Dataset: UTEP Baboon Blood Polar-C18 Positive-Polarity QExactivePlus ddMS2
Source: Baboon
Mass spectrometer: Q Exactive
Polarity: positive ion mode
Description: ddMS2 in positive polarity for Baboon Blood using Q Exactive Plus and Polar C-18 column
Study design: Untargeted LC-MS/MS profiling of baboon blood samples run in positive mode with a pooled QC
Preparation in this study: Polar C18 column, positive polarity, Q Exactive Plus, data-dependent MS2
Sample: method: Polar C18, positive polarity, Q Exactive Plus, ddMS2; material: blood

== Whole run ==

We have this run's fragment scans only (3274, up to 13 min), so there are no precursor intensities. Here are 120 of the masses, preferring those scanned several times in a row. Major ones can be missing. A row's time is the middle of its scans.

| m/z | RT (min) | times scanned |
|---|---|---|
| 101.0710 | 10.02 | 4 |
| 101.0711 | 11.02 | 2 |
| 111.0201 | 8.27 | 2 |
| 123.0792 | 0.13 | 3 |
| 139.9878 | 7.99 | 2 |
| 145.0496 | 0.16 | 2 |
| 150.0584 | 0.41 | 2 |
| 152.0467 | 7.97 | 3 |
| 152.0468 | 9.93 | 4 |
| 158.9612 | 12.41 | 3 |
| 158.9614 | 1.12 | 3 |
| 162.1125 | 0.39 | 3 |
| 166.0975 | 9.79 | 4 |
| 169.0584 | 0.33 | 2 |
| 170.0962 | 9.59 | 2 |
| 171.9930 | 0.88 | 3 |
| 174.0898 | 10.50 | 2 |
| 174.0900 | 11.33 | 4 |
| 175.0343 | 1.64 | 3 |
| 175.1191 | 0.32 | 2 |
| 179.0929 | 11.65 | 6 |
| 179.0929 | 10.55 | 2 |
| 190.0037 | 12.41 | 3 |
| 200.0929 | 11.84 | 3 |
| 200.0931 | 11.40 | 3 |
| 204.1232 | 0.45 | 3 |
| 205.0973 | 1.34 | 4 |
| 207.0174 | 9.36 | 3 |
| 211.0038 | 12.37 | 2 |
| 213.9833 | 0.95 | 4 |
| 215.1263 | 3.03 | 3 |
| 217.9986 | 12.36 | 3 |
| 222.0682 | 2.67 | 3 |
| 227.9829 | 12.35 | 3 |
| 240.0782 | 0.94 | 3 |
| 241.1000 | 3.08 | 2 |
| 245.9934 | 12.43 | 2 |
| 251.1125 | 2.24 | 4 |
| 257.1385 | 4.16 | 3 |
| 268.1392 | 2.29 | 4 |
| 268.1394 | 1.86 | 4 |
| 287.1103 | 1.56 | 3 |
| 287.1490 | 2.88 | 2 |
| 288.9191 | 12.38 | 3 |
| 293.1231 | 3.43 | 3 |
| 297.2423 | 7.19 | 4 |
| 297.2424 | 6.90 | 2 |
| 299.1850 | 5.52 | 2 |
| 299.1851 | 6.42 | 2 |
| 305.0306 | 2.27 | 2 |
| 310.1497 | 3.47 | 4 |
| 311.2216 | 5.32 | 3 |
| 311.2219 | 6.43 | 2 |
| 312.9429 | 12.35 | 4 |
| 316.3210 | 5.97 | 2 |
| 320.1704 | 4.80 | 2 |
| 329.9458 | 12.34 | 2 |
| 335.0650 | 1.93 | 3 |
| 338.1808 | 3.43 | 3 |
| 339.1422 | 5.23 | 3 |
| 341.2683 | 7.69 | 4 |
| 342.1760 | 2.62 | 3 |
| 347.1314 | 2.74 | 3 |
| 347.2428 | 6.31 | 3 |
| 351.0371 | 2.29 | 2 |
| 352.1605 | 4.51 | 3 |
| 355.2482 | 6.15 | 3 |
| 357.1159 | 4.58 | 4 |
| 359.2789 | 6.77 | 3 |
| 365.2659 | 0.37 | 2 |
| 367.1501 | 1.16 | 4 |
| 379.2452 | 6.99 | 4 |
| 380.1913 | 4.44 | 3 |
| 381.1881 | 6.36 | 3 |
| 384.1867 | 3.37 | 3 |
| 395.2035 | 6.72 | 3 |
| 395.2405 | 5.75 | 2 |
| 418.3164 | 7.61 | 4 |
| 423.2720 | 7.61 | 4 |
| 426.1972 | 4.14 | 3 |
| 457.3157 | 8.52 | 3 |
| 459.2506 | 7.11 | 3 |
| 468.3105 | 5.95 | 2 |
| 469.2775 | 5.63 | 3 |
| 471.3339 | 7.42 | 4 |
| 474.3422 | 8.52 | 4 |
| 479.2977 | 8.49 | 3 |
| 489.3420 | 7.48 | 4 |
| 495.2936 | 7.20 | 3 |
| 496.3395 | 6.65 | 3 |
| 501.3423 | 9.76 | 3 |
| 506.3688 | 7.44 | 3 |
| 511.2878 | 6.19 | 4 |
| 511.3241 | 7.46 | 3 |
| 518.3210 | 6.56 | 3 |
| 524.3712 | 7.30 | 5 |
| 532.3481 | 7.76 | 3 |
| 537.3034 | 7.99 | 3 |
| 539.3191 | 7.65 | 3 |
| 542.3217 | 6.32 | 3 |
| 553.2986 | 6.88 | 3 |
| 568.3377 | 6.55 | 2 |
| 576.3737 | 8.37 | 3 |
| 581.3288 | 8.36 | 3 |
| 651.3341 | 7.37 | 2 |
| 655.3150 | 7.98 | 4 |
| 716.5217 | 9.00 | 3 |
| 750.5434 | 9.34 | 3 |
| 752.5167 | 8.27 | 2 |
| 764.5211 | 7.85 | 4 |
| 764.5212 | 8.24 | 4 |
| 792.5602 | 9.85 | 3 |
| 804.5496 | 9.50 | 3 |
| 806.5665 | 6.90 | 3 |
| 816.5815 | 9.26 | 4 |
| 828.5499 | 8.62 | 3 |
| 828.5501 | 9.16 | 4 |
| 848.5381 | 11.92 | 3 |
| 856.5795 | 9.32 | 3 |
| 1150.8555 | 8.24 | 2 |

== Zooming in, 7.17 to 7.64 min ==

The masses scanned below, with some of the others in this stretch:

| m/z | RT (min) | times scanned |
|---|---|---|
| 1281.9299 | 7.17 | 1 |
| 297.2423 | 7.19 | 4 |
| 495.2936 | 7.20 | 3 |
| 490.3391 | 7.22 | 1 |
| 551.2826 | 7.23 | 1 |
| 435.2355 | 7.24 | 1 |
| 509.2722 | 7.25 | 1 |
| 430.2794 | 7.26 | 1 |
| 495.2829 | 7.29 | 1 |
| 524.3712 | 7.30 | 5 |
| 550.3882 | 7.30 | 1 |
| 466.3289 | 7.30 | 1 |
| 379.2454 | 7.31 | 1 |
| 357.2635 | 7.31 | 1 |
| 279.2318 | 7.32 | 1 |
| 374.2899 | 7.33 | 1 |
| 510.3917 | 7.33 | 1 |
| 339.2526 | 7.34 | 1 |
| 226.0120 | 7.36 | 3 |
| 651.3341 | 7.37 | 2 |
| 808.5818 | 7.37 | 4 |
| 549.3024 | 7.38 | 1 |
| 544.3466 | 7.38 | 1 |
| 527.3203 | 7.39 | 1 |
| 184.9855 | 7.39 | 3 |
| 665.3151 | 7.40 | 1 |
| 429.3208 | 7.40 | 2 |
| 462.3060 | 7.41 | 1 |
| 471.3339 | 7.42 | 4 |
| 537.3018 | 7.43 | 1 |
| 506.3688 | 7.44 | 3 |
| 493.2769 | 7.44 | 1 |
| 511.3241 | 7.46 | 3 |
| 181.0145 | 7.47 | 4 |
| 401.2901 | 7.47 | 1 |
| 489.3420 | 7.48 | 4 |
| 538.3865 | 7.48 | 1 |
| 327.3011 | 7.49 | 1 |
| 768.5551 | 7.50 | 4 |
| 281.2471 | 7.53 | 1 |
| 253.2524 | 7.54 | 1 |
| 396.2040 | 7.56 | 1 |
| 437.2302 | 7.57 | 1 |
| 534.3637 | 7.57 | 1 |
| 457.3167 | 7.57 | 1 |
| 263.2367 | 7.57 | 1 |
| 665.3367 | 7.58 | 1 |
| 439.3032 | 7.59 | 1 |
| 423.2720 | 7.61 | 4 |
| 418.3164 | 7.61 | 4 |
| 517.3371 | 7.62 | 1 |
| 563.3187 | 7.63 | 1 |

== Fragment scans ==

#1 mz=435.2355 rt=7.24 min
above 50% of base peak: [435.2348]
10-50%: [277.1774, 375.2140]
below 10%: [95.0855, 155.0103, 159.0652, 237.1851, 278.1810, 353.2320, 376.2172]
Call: Losses from the precursor: C2H4O2 to 375.2140. Fragments with one fitting formula: 159.0652 C7H11O4+, 95.0855 C7H11+. Candidate ion formulas, none certain: C22H36NaO7+, score 0.16. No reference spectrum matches.

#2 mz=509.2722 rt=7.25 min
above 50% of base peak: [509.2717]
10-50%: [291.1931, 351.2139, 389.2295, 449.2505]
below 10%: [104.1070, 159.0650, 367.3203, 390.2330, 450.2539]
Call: C25H42NaO9+; most likely C25H42O9 as [M+Na]+. No structure assigned. (p = 0.99).
Peak formulas, by exact mass: 159.0650 = C7H11O4+; 291.1931 = C16H28NaO3+; 351.2139 = C18H32NaO5+; 389.2295 = C21H34NaO5+; 449.2505 = C23H38NaO7+ (loss of C2H4O2); 509.2717 = C25H42NaO9+ (precursor)

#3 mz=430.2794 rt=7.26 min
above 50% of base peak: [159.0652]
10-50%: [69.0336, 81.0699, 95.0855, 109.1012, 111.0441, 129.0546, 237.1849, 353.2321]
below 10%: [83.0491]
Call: Best ion formula, uncertain: C22H40NO7+. (p = 0.54).
Peak formulas, by exact mass: 69.0336 = C4H5O+; 81.0699 = C6H9+; 83.0491 = C5H7O+; 95.0855 = C7H11+; 109.1012 = C8H13+; 111.0441 = C6H7O2+; 129.0546 = C6H9O3+; 159.0652 = C7H11O4+; 237.1849 = C15H25O2+; 353.2321 = C20H33O5+ (loss of C2H7NO2)

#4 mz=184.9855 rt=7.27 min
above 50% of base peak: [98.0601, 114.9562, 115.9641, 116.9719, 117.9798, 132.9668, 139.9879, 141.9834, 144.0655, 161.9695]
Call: Reads as inorganic or metal-containing ion. A better scan would help confirm this. (p = 0.78)

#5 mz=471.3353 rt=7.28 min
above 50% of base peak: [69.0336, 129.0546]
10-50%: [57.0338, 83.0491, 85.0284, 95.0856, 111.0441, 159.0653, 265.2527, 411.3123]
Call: Fragments with one fitting formula: 159.0653 C7H11O4+, 129.0546 C6H9O3+, 111.0441 C6H7O2+, 95.0856 C7H11+, 85.0284 C4H5O2+, 83.0491 C5H7O+, 69.0336 C4H5O+, 57.0338 C3H5O+. Formula: undetermined. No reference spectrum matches.

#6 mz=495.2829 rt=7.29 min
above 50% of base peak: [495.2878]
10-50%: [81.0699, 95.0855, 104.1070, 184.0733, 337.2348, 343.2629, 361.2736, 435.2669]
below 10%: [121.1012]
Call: Fragments with one fitting formula: 121.1012 C9H13+, 104.1070 C5H14NO+, 95.0855 C7H11+, 81.0699 C6H9+. Formula: undetermined. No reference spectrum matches.

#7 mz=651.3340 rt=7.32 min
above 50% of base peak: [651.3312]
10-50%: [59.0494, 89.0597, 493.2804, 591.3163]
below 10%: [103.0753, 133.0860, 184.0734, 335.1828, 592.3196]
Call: Fragments with one fitting formula: 133.0860 C6H13O3+, 103.0753 C5H11O2+, 89.0597 C4H9O2+, 59.0494 C3H7O+. Formula: undetermined. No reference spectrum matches.

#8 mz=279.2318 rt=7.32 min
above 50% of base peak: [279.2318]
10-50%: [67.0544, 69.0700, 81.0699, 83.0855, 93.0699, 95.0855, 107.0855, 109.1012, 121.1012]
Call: The ion is C18H31O2+. (p = 1.00). Class: Fatty Acyls.
Peak formulas, by exact mass: 67.0544 = C5H7+; 69.0700 = C5H9+; 81.0699 = C6H9+; 83.0855 = C6H11+; 93.0699 = C7H9+; 95.0855 = C7H11+; 107.0855 = C8H11+; 109.1012 = C8H13+; 121.1012 = C9H13+; 279.2318 = C18H31O2+ (precursor)

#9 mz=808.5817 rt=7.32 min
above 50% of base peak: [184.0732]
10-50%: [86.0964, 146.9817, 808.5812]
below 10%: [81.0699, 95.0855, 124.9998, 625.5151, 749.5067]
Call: Best ion formula, uncertain: C44H84NNaO8P+. (p = 0.52).
Peak formulas, by exact mass: 81.0699 = C6H9+; 86.0964 = C5H12N+; 95.0855 = C7H11+; 146.9817 = C2H5NaO4P+; 749.5067 = C41H75NaO8P+ (loss of C3H9N); 808.5812 = C44H84NNaO8P+ (precursor)

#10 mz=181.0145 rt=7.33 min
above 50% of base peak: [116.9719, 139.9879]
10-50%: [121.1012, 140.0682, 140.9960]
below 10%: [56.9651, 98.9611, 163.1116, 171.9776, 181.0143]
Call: Reads as inorganic or metal-containing ion. (p = 0.80)

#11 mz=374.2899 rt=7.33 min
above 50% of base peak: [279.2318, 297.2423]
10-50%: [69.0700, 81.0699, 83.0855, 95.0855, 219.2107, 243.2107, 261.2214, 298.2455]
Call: C20H40NO5+; most likely C20H36O5 as [M+NH4]+. No structure assigned. (p = 0.99).
Peak formulas, by exact mass: 69.0700 = C5H9+; 81.0699 = C6H9+; 83.0855 = C6H11+; 95.0855 = C7H11+; 243.2107 = C18H27+; 261.2214 = C18H29O+; 279.2318 = C18H31O2+; 297.2423 = C18H33O3+ (loss of C2H7NO2)

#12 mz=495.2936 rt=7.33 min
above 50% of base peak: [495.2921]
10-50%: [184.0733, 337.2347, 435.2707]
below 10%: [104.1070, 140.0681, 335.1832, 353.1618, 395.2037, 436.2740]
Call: Fragments with one fitting formula: 104.1070 C5H14NO+. Formula: undetermined. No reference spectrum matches.

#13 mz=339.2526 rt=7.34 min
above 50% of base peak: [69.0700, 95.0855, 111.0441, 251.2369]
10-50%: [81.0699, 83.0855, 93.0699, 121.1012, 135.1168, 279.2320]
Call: Elutes with scan 11, and the two masses fit one molecule, C20H36O5, as [M+NH4]+ there and [M+H-H2O]+ here. The ion is then C20H35O4+.
Peak formulas, by exact mass: 69.0700 = C5H9+; 81.0699 = C6H9+; 83.0855 = C6H11+; 93.0699 = C7H9+; 95.0855 = C7H11+; 111.0441 = C6H7O2+; 121.1012 = C9H13+; 135.1168 = C10H15+; 279.2320 = C18H31O2+ (loss of C2H4O2)

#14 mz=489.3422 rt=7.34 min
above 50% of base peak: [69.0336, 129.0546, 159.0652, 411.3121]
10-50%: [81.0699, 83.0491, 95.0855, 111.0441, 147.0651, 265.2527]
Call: C26H49O8+; most likely C26H48O8 as [M+H]+. No structure assigned. (p = 0.87). Class: Fatty Acyls.
Peak formulas, by exact mass: 69.0336 = C4H5O+; 81.0699 = C6H9+; 83.0491 = C5H7O+; 95.0855 = C7H11+; 111.0441 = C6H7O2+; 129.0546 = C6H9O3+; 147.0651 = C6H11O4+; 159.0652 = C7H11O4+; 265.2527 = C18H33O+; 411.3121 = C24H43O5+ (loss of C2H6O3)

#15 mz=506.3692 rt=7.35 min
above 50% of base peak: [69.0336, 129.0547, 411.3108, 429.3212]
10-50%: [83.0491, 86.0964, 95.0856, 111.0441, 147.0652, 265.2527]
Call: Elutes with scan 14, and together they fit one molecule, C26H48O8, as [M+H]+ there and [M+NH4]+ here. The ion is then C26H52NO8+.
Peak formulas, by exact mass: 69.0336 = C4H5O+; 83.0491 = C5H7O+; 95.0856 = C7H11+; 111.0441 = C6H7O2+; 129.0547 = C6H9O3+; 147.0652 = C6H11O4+; 265.2527 = C18H33O+; 411.3108 = C24H43O5+; 429.3212 = C24H45O6+ (loss of C2H7NO2)

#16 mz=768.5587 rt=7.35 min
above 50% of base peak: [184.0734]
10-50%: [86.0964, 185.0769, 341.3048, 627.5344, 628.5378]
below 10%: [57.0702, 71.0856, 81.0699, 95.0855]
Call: Fragments with one fitting formula: 95.0855 C7H11+, 86.0964 C5H12N+, 81.0699 C6H9+, 71.0856 C5H11+, 57.0702 C4H9+. Formula: undetermined. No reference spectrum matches.

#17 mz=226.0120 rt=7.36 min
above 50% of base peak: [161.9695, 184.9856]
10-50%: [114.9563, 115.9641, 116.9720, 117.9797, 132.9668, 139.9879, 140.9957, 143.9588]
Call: Reads as inorganic or metal-containing ion. (p = 0.80)

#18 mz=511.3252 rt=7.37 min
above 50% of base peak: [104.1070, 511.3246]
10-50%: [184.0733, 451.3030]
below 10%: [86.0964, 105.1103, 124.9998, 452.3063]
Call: Elutes with scan 14, and the two masses fit one molecule, C26H48O8, as [M+H]+ there and [M+Na]+ here. Without that clue: Losses from the precursor: C2H4O2 to 451.3030. Fragments with one fitting formula: 104.1070 C5H14NO+, 86.0964 C5H12N+. Formula: undetermined. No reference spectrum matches.

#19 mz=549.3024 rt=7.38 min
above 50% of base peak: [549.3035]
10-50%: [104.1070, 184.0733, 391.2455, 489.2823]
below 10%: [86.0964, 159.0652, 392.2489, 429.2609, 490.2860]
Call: Losses from the precursor: C2H4O2 to 489.2823. Fragments with one fitting formula: 104.1070 C5H14NO+, 86.0964 C5H12N+. Formula: undetermined. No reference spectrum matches.

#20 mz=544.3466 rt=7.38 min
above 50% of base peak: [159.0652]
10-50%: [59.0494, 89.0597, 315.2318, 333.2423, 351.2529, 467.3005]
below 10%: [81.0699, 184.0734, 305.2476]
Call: Fragments with one fitting formula: 159.0652 C7H11O4+, 89.0597 C4H9O2+, 81.0699 C6H9+, 59.0494 C3H7O+. Formula: undetermined. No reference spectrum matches.

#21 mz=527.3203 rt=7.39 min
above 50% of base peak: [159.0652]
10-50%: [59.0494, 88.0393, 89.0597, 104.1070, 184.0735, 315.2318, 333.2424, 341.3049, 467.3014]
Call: Fragments with one fitting formula: 159.0652 C7H11O4+, 104.1070 C5H14NO+, 89.0597 C4H9O2+, 88.0393 C3H6NO2+, 59.0494 C3H7O+. Formula: undetermined. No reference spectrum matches.

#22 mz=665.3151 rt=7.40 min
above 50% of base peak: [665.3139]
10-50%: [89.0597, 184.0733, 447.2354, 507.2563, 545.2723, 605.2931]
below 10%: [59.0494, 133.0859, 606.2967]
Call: Losses from the precursor: C2H4O2 to 605.2931. Fragments with one fitting formula: 133.0859 C6H13O3+, 89.0597 C4H9O2+, 59.0494 C3H7O+. Formula: undetermined. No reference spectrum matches.

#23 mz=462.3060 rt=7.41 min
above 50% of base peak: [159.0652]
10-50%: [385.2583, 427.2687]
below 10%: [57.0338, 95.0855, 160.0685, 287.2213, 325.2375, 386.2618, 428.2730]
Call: Best ion formula, uncertain: C23H44NO8+. (p = 0.69).
Peak formulas, by exact mass: 57.0338 = C3H5O+; 95.0855 = C7H11+; 159.0652 = C7H11O4+; 287.2213 = C16H31O4+; 325.2375 = C19H33O4+; 385.2583 = C21H37O6+ (loss of C2H7NO2); 427.2687 = C23H39O7+ (loss of H2O + NH3)

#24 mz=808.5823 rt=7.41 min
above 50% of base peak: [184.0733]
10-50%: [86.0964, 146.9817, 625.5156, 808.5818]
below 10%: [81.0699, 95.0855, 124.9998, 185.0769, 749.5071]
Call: Best ion formula, uncertain: C44H84NNaO8P+. (p = 0.52).
Peak formulas, by exact mass: 81.0699 = C6H9+; 86.0964 = C5H12N+; 95.0855 = C7H11+; 146.9817 = C2H5NaO4P+; 749.5071 = C41H75NaO8P+ (loss of C3H9N); 808.5818 = C44H84NNaO8P+ (precursor)

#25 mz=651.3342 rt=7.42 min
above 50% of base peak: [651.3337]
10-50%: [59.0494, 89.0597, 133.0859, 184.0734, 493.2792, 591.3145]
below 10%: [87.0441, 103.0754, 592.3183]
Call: Losses from the precursor: C2H4O2 to 591.3145. Fragments with one fitting formula: 133.0859 C6H13O3+, 103.0754 C5H11O2+, 89.0597 C4H9O2+, 87.0441 C4H7O2+, 59.0494 C3H7O+. Formula: undetermined. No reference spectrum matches.

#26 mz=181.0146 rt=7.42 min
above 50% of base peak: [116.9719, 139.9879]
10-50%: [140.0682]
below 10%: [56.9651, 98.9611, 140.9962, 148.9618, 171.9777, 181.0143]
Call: Reads as inorganic or metal-containing ion. (p = 0.80)

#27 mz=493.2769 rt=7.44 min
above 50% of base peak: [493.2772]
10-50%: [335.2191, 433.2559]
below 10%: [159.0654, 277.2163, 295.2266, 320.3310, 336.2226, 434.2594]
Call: C25H42NaO8+; most likely C25H42O8 as [M+Na]+. No structure assigned. (p = 0.99). Class: Glycerolipids.
Peak formulas, by exact mass: 159.0654 = C7H11O4+; 277.2163 = C18H29O2+; 295.2266 = C18H31O3+; 335.2191 = C18H32NaO4+; 433.2559 = C23H38NaO6+ (loss of C2H4O2); 493.2772 = C25H42NaO8+ (precursor)

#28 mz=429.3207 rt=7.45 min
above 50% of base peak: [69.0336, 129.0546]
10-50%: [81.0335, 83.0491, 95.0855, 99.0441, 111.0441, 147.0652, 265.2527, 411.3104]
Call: The ion is C24H45O6+. (p = 1.00). Class: Fatty Acyls.
Peak formulas, by exact mass: 69.0336 = C4H5O+; 81.0335 = C5H5O+; 83.0491 = C5H7O+; 95.0855 = C7H11+; 99.0441 = C5H7O2+; 111.0441 = C6H7O2+; 129.0546 = C6H9O3+; 147.0652 = C6H11O4+; 265.2527 = C18H33O+; 411.3104 = C24H43O5+ (loss of H2O)

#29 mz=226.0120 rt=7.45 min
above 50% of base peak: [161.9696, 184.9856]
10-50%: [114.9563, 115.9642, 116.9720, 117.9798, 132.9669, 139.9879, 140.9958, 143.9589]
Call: Reads as inorganic or metal-containing ion. (p = 0.80)

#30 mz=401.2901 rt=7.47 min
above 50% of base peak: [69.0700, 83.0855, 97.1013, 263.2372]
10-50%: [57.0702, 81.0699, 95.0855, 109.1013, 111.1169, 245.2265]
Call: Formula C21H36O5 ([M+CH3OH+H]+), rings plus double bonds: 4. No structure assigned.
Peak formulas, by exact mass: 57.0702 = C4H9+; 69.0700 = C5H9+; 81.0699 = C6H9+; 83.0855 = C6H11+; 95.0855 = C7H11+; 97.1013 = C7H13+; 109.1013 = C8H13+; 111.1169 = C8H15+; 263.2372 = C18H31O+

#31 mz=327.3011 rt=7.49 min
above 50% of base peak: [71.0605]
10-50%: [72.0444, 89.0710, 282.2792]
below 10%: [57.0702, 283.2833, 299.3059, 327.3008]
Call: C19H39N2O2+; most likely C19H38N2O2 as [M+H]+. No structure assigned. (p = 0.92).
Peak formulas, by exact mass: 57.0702 = C4H9+; 71.0605 = C3H7N2+; 72.0444 = C3H6NO+; 89.0710 = C3H9N2O+; 282.2792 = C18H36NO+ (loss of CH3NO); 299.3059 = C18H39N2O+ (loss of CO); 327.3008 = C19H39N2O2+ (precursor)
Ranked candidates for C19H38N2O2 [M+H]+: CCCCCCCCCCCCCCCC(=O)NCCNC=O (in silico), p=0.07; N-(3-amino-3-oxopropyl)hexadecanamide, CCCCCCCCCCCCCCCC(=O)NCCC(N)=O, p=0.04; none of these, p=0.89

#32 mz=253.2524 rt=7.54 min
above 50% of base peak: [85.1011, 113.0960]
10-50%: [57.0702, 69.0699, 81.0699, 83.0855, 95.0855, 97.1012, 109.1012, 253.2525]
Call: The ion is C17H33O+. (p = 1.00).
Peak formulas, by exact mass: 57.0702 = C4H9+; 69.0699 = C5H9+; 81.0699 = C6H9+; 83.0855 = C6H11+; 85.1011 = C6H13+; 95.0855 = C7H11+; 97.1012 = C7H13+; 109.1012 = C8H13+; 113.0960 = C7H13O+; 253.2525 = C17H33O+ (precursor)

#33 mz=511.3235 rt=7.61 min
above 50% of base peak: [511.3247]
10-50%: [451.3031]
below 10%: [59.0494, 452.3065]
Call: This mass peaks at the same time as that of scan 14, and the two masses fit one molecule, C26H48O8, as [M+H]+ there and [M+Na]+ here. The ion is then C26H48NaO8+.
Peak formulas, by exact mass: 59.0494 = C3H7O+; 451.3031 = C24H44NaO6+ (loss of C2H4O2); 511.3247 = C26H48NaO8+ (precursor)
Ranked candidates for C26H48O8 [M+Na]+: CCCCCCCCCCCCCC(CCC(CC(=O)OC(CO)CO)OC(C)=O)OC(C)=O, p=0.08; CC(=O)OC(CCCCCCCCCCCCCC(C)OC1OC(C)C(O)CC1O)CC(=O)O (in silico), p=0.03; none of these, p=0.89

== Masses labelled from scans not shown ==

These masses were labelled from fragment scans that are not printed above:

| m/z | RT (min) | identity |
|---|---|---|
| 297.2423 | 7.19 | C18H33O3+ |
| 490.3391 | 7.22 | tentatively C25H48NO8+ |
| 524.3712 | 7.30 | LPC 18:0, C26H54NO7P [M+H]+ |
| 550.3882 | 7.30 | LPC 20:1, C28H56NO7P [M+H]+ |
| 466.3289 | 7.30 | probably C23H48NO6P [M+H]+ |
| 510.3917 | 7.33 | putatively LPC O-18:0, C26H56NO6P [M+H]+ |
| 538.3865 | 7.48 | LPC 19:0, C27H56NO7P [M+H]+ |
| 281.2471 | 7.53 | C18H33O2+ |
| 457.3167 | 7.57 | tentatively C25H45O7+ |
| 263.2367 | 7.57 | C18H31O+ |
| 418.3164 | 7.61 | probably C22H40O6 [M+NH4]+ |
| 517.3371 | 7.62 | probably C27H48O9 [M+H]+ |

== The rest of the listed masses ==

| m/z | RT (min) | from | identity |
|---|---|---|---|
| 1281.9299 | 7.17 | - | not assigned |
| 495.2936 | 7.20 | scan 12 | not assigned |
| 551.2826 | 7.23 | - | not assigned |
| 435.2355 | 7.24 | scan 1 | not assigned |
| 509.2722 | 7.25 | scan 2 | probably C25H42O9 [M+Na]+ |
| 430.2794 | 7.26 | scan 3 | tentatively C22H40NO7+ |
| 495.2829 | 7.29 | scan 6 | not assigned |
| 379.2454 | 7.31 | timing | probably [M+Na]+ of the molecule that gives 374.2899 (C20H36O5) |
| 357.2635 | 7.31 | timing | probably [M+H]+ of the molecule that gives 374.2899 (C20H36O5) |
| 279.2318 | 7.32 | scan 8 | C18H31O2+ |
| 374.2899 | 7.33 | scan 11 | probably C20H36O5 [M+NH4]+ |
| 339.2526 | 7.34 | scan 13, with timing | probably [M+H-H2O]+ of the molecule that gives 374.2899 (C20H36O5) |
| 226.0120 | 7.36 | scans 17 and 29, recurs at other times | probably an inorganic or metal-containing ion (perhaps background, or a peak's tail) |
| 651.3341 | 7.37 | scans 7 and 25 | not assigned |
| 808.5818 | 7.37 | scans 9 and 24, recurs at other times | tentatively C44H84NNaO8P+ (perhaps background, or a peak's tail) |
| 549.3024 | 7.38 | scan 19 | not assigned |
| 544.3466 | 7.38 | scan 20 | not assigned |
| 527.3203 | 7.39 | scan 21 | not assigned |
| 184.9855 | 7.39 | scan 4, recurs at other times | probably an inorganic or metal-containing ion (perhaps background, or a peak's tail) |
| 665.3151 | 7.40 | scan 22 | not assigned |
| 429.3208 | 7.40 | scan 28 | C24H45O6+ |
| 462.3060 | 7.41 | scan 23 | tentatively C23H44NO8+ |
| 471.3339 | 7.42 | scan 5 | not assigned |
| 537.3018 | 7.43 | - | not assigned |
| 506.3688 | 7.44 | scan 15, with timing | probably [M+NH4]+ of the molecule that gives 489.3420 (C26H48O8) |
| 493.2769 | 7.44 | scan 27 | probably C25H42O8 [M+Na]+ |
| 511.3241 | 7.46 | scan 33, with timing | probably [M+Na]+ of the molecule that gives 489.3420 (C26H48O8) |
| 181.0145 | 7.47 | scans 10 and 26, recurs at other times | probably an inorganic or metal-containing ion (perhaps background, or a peak's tail) |
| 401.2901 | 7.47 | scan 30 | probably C21H36O5 [M+CH3OH+H]+ |
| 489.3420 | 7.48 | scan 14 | probably C26H48O8 [M+H]+ |
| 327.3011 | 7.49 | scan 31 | probably C19H38N2O2 [M+H]+ |
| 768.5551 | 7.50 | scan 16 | not assigned |
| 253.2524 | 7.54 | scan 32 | C17H33O+ |
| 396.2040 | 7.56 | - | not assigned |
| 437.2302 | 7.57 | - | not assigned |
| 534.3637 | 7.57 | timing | probably [M+NH4]+ of the molecule that gives 517.3371 (C27H48O9) |
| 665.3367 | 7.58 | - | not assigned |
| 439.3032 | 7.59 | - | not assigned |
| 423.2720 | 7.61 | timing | probably [M+Na]+ of the molecule that gives 418.3164 (C22H40O6) |
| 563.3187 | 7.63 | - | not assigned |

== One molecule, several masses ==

- At 7.33 min, 4 masses probably come from one molecule, C20H36O5: 374.2899 [M+NH4]+, 357.2635 [M+H]+, 379.2454 [M+Na]+ and 339.2526 [M+H-H2O]+.
- At 7.48 min, 3 masses probably come from one molecule, C26H48O8: 489.3420 [M+H]+, 511.3241 [M+Na]+ and 506.3688 [M+NH4]+.
- At 7.61 min, 2 masses probably come from one molecule, C22H40O6: 418.3164 [M+NH4]+ and 423.2720 [M+Na]+.
- At 7.62 min, 2 masses probably come from one molecule, C27H48O9: 517.3371 [M+H]+ and 534.3637 [M+NH4]+.